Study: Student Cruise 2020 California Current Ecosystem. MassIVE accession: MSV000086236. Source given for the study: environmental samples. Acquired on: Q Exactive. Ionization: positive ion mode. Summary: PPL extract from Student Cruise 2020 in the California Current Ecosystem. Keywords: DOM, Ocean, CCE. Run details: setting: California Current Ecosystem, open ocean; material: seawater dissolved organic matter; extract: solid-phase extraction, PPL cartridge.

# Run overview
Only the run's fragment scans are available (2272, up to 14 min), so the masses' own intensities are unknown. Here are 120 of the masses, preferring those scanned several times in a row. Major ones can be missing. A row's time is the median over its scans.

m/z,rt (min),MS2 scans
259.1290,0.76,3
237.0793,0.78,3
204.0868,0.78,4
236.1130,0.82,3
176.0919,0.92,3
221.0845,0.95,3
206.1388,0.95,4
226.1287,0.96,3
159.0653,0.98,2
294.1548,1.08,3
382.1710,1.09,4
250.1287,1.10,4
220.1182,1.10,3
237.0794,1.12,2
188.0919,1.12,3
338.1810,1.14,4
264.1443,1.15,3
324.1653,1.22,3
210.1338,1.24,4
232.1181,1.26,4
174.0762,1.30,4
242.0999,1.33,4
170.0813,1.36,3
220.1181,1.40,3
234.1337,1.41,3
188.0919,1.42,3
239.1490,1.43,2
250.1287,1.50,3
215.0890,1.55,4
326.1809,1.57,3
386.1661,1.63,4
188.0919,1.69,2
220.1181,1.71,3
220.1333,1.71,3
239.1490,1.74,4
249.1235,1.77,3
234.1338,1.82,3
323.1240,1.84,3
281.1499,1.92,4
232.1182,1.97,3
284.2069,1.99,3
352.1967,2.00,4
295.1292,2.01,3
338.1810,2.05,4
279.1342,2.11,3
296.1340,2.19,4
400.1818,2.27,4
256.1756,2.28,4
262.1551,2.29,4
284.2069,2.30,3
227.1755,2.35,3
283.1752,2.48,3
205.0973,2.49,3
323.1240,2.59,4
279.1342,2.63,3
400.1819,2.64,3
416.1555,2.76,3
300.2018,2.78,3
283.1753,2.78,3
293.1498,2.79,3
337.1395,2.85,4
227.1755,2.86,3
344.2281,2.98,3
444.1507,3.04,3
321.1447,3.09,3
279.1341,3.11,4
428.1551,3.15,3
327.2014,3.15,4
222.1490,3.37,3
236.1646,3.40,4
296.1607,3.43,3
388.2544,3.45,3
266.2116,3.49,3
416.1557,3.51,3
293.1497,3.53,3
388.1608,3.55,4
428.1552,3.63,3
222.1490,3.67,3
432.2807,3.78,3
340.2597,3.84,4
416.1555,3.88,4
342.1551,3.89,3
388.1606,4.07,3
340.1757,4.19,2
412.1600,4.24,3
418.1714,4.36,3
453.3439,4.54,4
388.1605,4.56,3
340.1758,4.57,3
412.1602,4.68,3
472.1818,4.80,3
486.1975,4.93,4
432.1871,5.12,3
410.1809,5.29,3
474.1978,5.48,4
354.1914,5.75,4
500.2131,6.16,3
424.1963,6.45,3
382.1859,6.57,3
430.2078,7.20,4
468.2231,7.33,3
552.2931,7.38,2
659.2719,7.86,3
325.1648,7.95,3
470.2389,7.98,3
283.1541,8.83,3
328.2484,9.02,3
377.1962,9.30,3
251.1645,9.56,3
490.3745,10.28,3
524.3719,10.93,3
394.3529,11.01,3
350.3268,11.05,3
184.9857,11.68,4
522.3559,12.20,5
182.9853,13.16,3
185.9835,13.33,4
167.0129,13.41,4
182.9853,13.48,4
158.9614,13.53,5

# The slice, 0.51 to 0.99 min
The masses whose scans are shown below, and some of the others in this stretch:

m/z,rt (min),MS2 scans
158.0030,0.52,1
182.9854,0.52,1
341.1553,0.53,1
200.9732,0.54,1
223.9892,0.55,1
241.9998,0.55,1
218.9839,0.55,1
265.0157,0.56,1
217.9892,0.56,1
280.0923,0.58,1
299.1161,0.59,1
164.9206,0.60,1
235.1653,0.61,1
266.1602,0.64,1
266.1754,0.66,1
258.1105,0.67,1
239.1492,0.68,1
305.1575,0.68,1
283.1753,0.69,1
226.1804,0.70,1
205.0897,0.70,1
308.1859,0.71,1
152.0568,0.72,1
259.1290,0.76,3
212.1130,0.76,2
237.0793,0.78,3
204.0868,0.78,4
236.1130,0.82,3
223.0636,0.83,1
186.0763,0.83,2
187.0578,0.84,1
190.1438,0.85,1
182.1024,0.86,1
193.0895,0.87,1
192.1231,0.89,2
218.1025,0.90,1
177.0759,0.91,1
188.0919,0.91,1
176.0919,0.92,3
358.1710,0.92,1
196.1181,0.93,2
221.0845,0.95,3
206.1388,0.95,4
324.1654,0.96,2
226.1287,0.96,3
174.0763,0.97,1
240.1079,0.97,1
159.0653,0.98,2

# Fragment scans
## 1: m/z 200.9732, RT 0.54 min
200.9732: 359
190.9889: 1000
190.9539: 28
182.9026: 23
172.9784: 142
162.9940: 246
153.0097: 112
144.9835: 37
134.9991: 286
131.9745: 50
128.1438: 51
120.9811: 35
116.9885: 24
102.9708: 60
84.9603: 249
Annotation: Probably not a sample metabolite as such: calcium adduct ion, CaC8H3NO3+. Confidence 0.93.

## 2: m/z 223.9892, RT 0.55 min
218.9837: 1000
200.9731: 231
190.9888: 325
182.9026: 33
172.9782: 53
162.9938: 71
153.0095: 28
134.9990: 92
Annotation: Likely metal adduct ion. Confidence 0.58.

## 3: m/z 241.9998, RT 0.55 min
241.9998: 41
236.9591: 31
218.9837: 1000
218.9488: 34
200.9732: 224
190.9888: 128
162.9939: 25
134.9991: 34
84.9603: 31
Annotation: Likely inorganic or metal-containing ion. Confidence 0.80.

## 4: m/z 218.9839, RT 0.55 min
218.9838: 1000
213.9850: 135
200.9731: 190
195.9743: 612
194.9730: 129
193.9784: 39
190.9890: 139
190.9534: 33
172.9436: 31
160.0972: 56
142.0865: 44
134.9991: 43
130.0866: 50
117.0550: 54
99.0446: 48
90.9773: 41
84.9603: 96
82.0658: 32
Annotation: Likely inorganic or metal-containing ion. Confidence 0.80.

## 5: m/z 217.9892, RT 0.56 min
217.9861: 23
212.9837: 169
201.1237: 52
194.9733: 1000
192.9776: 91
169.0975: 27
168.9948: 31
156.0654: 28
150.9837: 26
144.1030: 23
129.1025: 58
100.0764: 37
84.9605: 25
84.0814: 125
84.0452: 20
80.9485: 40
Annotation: Likely inorganic or metal-containing ion. A better scan would help confirm this. Confidence 0.78.

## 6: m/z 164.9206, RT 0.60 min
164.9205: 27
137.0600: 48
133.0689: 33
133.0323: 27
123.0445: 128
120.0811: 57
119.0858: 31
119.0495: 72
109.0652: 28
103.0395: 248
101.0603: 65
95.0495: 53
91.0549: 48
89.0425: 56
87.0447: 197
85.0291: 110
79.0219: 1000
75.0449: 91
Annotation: Unknown.

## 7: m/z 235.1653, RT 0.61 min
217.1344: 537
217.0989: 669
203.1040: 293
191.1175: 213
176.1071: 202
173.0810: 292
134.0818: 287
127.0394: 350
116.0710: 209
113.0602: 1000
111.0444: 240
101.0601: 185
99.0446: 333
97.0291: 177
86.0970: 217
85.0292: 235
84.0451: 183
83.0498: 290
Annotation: Small ions: 134.0818 C5H12NO3+, 116.0710 C5H10NO2+, 101.0601 C5H9O2+, 86.0970 C5H12N+.

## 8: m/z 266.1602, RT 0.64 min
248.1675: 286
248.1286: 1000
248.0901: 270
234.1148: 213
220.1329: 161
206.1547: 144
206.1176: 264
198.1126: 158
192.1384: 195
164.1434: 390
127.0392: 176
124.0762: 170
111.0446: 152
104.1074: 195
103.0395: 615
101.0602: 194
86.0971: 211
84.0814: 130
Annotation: Tentative composition C11H24NO6+. A better scan would help confirm this.

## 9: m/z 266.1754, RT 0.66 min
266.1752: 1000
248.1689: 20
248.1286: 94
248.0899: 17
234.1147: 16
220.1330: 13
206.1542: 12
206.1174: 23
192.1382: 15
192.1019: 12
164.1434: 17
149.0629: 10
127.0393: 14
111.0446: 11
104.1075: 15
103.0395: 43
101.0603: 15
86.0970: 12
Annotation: Tentative composition C15H24NO3+.

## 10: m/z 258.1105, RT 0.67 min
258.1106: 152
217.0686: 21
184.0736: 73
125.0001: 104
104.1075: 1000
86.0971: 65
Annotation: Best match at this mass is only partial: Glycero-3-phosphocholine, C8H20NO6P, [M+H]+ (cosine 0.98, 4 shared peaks). Ranked ion formulas (unconfirmed): C8H21NO6P+, score 0.56; C10H21KNO4+, score 0.13. Assuming C8H21NO6P+: fragments: 184.0736 C5H15NO4P+, 125.0001 C2H6O4P+, 104.1075 C5H14NO+, 86.0971 C5H12N+.

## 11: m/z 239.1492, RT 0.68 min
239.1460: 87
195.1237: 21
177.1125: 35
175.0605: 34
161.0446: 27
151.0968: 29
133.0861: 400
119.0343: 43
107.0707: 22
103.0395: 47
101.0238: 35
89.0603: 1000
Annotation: [M+H]+ of C10H22O6, probably pentaethylene glycol, OCCOCCOCCOCCOCCO. Confidence 0.84. Class: Organooxygen compounds.
Structure candidates for C10H22O6 [M+H]+, most likely first:
pentaethylene glycol, OCCOCCOCCOCCOCCO, p=84%
none of these, p=16%
Annotated peaks:
133.0861 = C6H13O3+ from *CCOCCOCCO
119.0343 = C4H7O4+
103.0395 = C4H7O3+
89.0603 = C4H9O2+ from *CCOCCO

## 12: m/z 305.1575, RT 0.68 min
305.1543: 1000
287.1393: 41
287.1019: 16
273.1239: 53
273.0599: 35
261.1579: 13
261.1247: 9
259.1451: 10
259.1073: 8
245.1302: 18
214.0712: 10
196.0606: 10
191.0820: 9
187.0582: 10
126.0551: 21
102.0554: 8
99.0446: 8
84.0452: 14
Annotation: Small ions: 126.0551 C6H8NO2+, 102.0554 C4H8NO2+, 99.0446 C5H7O2+, 84.0452 C4H6NO+.

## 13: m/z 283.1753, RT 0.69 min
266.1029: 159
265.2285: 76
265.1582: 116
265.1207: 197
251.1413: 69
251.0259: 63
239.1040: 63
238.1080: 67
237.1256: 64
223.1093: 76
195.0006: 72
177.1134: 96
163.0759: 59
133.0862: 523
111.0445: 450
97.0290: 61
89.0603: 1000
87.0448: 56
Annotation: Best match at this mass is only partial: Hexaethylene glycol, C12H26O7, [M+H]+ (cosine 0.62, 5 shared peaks). Ranked ion formulas (unconfirmed): C12H27O7+, score 0.67. The first would be C12H26O7 as [M+H]+. Assuming C12H27O7+: peaks explained: 177.1134 C8H17O4+, 133.0862 C6H13O3+, 111.0445 C6H7O2+, 97.0290 C5H5O2+, 89.0603 C4H9O2+, 87.0448 C4H7O2+.

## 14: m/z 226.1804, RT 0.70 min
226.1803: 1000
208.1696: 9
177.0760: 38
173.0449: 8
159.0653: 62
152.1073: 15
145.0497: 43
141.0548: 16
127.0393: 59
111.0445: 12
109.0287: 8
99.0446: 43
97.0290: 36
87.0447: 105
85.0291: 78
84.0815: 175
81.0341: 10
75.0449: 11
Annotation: Ranked ion formulas (unconfirmed): C13H24NO2+, score 0.85. Assuming C13H24NO2+: fragments: 208.1696 C13H22NO+, 152.1073 C9H14NO+, 111.0445 C6H7O2+, 109.0287 C6H5O2+, 99.0446 C5H7O2+, 97.0290 C5H5O2+, 87.0447 C4H7O2+, 85.0291 C4H5O2+, 84.0815 C5H10N+, 81.0341 C5H5O+, 75.0449 C3H7O2+.

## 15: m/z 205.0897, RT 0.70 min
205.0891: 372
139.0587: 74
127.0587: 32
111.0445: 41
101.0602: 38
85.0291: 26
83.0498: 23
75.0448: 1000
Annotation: Ranked ion formulas (unconfirmed): C9H17O3S+, score 0.78. Assuming C9H17O3S+: assigned product ions: 139.0587 C8H11S+, 111.0445 C6H7O2+, 75.0448 C3H7O2+.

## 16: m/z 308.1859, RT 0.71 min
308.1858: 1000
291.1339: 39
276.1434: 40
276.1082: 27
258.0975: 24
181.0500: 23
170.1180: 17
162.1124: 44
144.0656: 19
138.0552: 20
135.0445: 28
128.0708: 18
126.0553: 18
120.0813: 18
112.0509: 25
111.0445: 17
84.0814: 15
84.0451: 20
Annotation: Tentative composition C17H26NO4+. A better scan would help confirm this. Confidence 0.80.
Annotated peaks:
308.1858 = C17H26NO4+ (precursor)
181.0500 = C9H9O4+
170.1180 = C9H16NO2+
162.1124 = C7H16NO3+
144.0656 = C6H10NO3+
138.0552 = C7H8NO2+
135.0445 = C8H7O2+
128.0708 = C6H10NO2+
126.0553 = C6H8NO2+
120.0813 = C8H10N+
111.0445 = C6H7O2+
84.0814 = C5H10N+
84.0451 = C4H6NO+

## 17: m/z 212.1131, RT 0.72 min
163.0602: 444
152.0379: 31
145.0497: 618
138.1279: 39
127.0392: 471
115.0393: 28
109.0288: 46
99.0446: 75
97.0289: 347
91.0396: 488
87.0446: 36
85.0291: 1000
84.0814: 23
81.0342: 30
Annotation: [M+NH4]+ of C7H14O6; a weak lead is Methyl beta-galactoside, COC1OC(CO)C(O)C(O)C1O or something close to it. Confidence 0.51.
Annotated peaks:
163.0602 = C6H11O5+
145.0497 = C6H9O4+
127.0392 = C6H7O3+
109.0288 = C6H5O2+
99.0446 = C5H7O2+
97.0289 = C5H5O2+
91.0396 = C3H7O3+
85.0291 = C4H5O2+

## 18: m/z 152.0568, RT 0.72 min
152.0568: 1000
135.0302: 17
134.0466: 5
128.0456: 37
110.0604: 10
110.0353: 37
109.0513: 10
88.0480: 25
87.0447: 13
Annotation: Composition C5H6N5O+; not identified further. A better scan would help confirm this.

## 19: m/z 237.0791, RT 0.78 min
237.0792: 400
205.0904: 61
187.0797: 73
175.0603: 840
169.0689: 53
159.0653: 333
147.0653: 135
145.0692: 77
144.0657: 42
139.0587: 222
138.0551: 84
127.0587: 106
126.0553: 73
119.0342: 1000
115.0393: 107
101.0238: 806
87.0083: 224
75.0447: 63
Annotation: Small ions: 119.0342 C4H7O4+, 115.0393 C5H7O3+, 101.0238 C4H5O3+, 87.0083 C3H3O3+, 75.0447 C3H7O2+.

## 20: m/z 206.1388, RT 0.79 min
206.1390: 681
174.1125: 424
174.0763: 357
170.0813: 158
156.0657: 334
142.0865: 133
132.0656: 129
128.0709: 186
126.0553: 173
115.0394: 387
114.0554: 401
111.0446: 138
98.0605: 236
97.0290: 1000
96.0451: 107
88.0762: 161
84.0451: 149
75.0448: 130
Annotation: [M+H]+ of C9H19NO4; a weak lead is 4-(dimethylamino)-2-methoxy-6-methyloxane-3,5-diol, COC1OC(C)C(O)C(N(C)C)C1O or something close to it. Confidence 0.50.
Structure candidates for C9H19NO4 [M+H]+, most likely first:
4-(dimethylamino)-2-methoxy-6-methyloxane-3,5-diol, COC1OC(C)C(O)C(N(C)C)C1O, p=17%
none of these, p=83%
Annotated peaks:
206.1390 = C9H20NO4+ (precursor)
174.1125 = C8H16NO3+
142.0865 = C7H12NO2+
132.0656 = C5H10NO3+
128.0709 = C6H10NO2+
126.0553 = C6H8NO2+
111.0446 = C6H7O2+
98.0605 = C5H8NO+
97.0290 = C5H5O2+
96.0451 = C5H6NO+
88.0762 = C4H10NO+
84.0451 = C4H6NO+
75.0448 = C3H7O2+

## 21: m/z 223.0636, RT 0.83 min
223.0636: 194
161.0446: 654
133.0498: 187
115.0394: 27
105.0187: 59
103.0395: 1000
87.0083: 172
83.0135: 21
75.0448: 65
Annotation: Small ions: 105.0187 C3H5O4+, 103.0395 C4H7O3+, 87.0083 C3H3O3+, 75.0448 C3H7O2+.

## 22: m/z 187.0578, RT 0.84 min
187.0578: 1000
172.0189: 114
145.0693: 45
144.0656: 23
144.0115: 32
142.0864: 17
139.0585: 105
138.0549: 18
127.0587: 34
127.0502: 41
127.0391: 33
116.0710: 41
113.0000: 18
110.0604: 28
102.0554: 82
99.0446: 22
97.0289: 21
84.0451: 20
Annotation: Composition C6H12NaO5+; not identified further.

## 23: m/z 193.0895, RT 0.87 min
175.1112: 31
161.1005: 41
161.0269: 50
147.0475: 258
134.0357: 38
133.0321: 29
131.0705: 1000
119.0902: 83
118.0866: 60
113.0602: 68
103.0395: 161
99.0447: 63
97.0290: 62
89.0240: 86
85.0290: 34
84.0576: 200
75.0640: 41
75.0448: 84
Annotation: Tentative composition C8H17O3S+. A better scan would help confirm this. Confidence 0.78.
Annotated peaks:
147.0475 = C6H11O2S+
131.0705 = C6H11O3+
119.0902 = C6H15S+
113.0602 = C6H9O2+
103.0395 = C4H7O3+
99.0447 = C5H7O2+
97.0290 = C5H5O2+
89.0240 = C3H5O3+
75.0448 = C3H7O2+

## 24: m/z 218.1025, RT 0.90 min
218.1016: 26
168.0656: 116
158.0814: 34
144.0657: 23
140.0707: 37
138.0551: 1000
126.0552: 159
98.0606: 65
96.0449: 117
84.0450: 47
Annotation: [M+H-H2O]+ of C9H17NO6; a weak lead is COC1C(CO)OC(O)C(NC(C)=O)C1O or something close to it. Confidence 0.50. Class: Organooxygen compounds.
Structure candidates for C9H17NO6 [M+H-H2O]+, most likely first:
COC1C(CO)OC(O)C(NC(C)=O)C1O, p=16%
COC1C(O)C(CO)OC(O)C1NC(C)=O, p=16%
COCC1OC(O)C(NC(C)=O)C(O)C1O, p=9%
Methyl 2-acetamido-2-deoxy-glucopyranoside, COC1OC(CO)C(O)C(O)C1NC(C)=O, p=7%
none of these, p=52%
Annotated peaks:
218.1016 = C9H16NO5+ (precursor)
168.0656 = C8H10NO3+
138.0551 = C7H8NO2+
126.0552 = C6H8NO2+
98.0606 = C5H8NO+
96.0449 = C5H6NO+
84.0450 = C4H6NO+

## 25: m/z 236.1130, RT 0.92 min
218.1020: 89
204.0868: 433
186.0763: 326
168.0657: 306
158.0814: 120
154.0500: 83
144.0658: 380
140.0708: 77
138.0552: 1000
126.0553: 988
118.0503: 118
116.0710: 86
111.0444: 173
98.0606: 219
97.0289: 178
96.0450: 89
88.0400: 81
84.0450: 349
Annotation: [M+H]+ of C9H17NO6; probably Methyl 2-acetamido-2-deoxy-glucopyranoside, COC1OC(CO)C(O)C(O)C1NC(C)=O or a near isomer. Confidence 0.76.
Annotated peaks:
204.0868 = C8H14NO5+
186.0763 = C8H12NO4+
168.0657 = C8H10NO3+
158.0814 = C7H12NO3+
154.0500 = C7H8NO3+
144.0658 = C6H10NO3+
140.0708 = C7H10NO2+
138.0552 = C7H8NO2+
126.0553 = C6H8NO2+
118.0503 = C4H8NO3+
116.0710 = C5H10NO2+
111.0444 = C6H7O2+
98.0606 = C5H8NO+
97.0289 = C5H5O2+
96.0450 = C5H6NO+
88.0400 = C3H6NO2+
84.0450 = C4H6NO+

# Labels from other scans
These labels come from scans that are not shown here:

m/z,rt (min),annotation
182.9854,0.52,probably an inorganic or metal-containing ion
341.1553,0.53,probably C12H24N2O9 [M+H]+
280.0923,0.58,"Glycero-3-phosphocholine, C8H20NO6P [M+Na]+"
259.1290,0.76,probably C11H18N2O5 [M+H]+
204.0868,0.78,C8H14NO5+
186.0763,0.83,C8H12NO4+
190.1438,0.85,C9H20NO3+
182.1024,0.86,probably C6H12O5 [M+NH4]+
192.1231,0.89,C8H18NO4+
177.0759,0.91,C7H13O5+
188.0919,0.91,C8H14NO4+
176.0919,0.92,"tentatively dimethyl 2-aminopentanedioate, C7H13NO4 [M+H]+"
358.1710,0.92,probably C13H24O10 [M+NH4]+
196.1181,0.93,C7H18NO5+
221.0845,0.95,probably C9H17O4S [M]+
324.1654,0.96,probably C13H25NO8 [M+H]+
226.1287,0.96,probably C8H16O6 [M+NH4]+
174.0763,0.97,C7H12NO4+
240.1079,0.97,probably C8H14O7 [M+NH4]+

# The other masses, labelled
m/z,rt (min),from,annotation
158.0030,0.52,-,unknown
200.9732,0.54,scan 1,probably a calcium adduct ion
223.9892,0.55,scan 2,probably a metal adduct ion
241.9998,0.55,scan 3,probably an inorganic or metal-containing ion
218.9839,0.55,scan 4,probably an inorganic or metal-containing ion
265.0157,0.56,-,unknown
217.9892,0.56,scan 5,probably an inorganic or metal-containing ion
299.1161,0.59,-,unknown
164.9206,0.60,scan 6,unknown
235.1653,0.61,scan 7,unknown
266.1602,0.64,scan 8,tentatively C11H24NO6+
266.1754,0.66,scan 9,tentatively C15H24NO3+
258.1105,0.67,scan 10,unknown
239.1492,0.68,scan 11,"likely pentaethylene glycol, C10H22O6 [M+H]+, usually a lab contaminant"
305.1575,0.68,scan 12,unknown
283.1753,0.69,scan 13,unknown
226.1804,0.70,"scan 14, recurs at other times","unknown (perhaps background, or a peak's tail)"
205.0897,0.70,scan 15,unknown
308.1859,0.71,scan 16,tentatively C17H26NO4+
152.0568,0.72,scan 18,probably C5H6N5O+
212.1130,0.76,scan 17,"tentatively Methyl beta-galactoside or an isomer, C7H14O6 [M+NH4]+"
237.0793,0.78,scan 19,unknown
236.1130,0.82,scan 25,"likely Methyl 2-acetamido-2-deoxy-glucopyranoside or an isomer, C9H17NO6 [M+H]+"
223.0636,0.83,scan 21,unknown
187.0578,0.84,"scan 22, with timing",probably [M+Na]+ of the molecule that gives 182.1024 (C6H12O5)
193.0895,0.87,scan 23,tentatively C8H17O3S+
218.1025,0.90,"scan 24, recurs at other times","tentatively COC1C(CO)OC(O)C(NC(C)=O)C1O or an isomer, C9H17NO6 [M+H-H2O]+ (perhaps background, or a peak's tail)"
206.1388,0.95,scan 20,"tentatively 4-(dimethylamino)-2-methoxy-6-methyloxane-3,5-diol or an isomer, C9H19NO4 [M+H]+"
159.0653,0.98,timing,probably [M+H-NH3]+ of the molecule that gives 176.0919 (tentatively dimethyl 2-aminopentanedioate)

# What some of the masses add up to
- At 0.86 min, 2 masses probably come from one molecule, C6H12O5: 182.1024 [M+NH4]+ and 187.0578 [M+Na]+.
- At 0.92 min, 2 masses probably come from one molecule, tentatively dimethyl 2-aminopentanedioate (C7H13NO4): 176.0919 [M+H]+ and 159.0653 [M+H-NH3]+.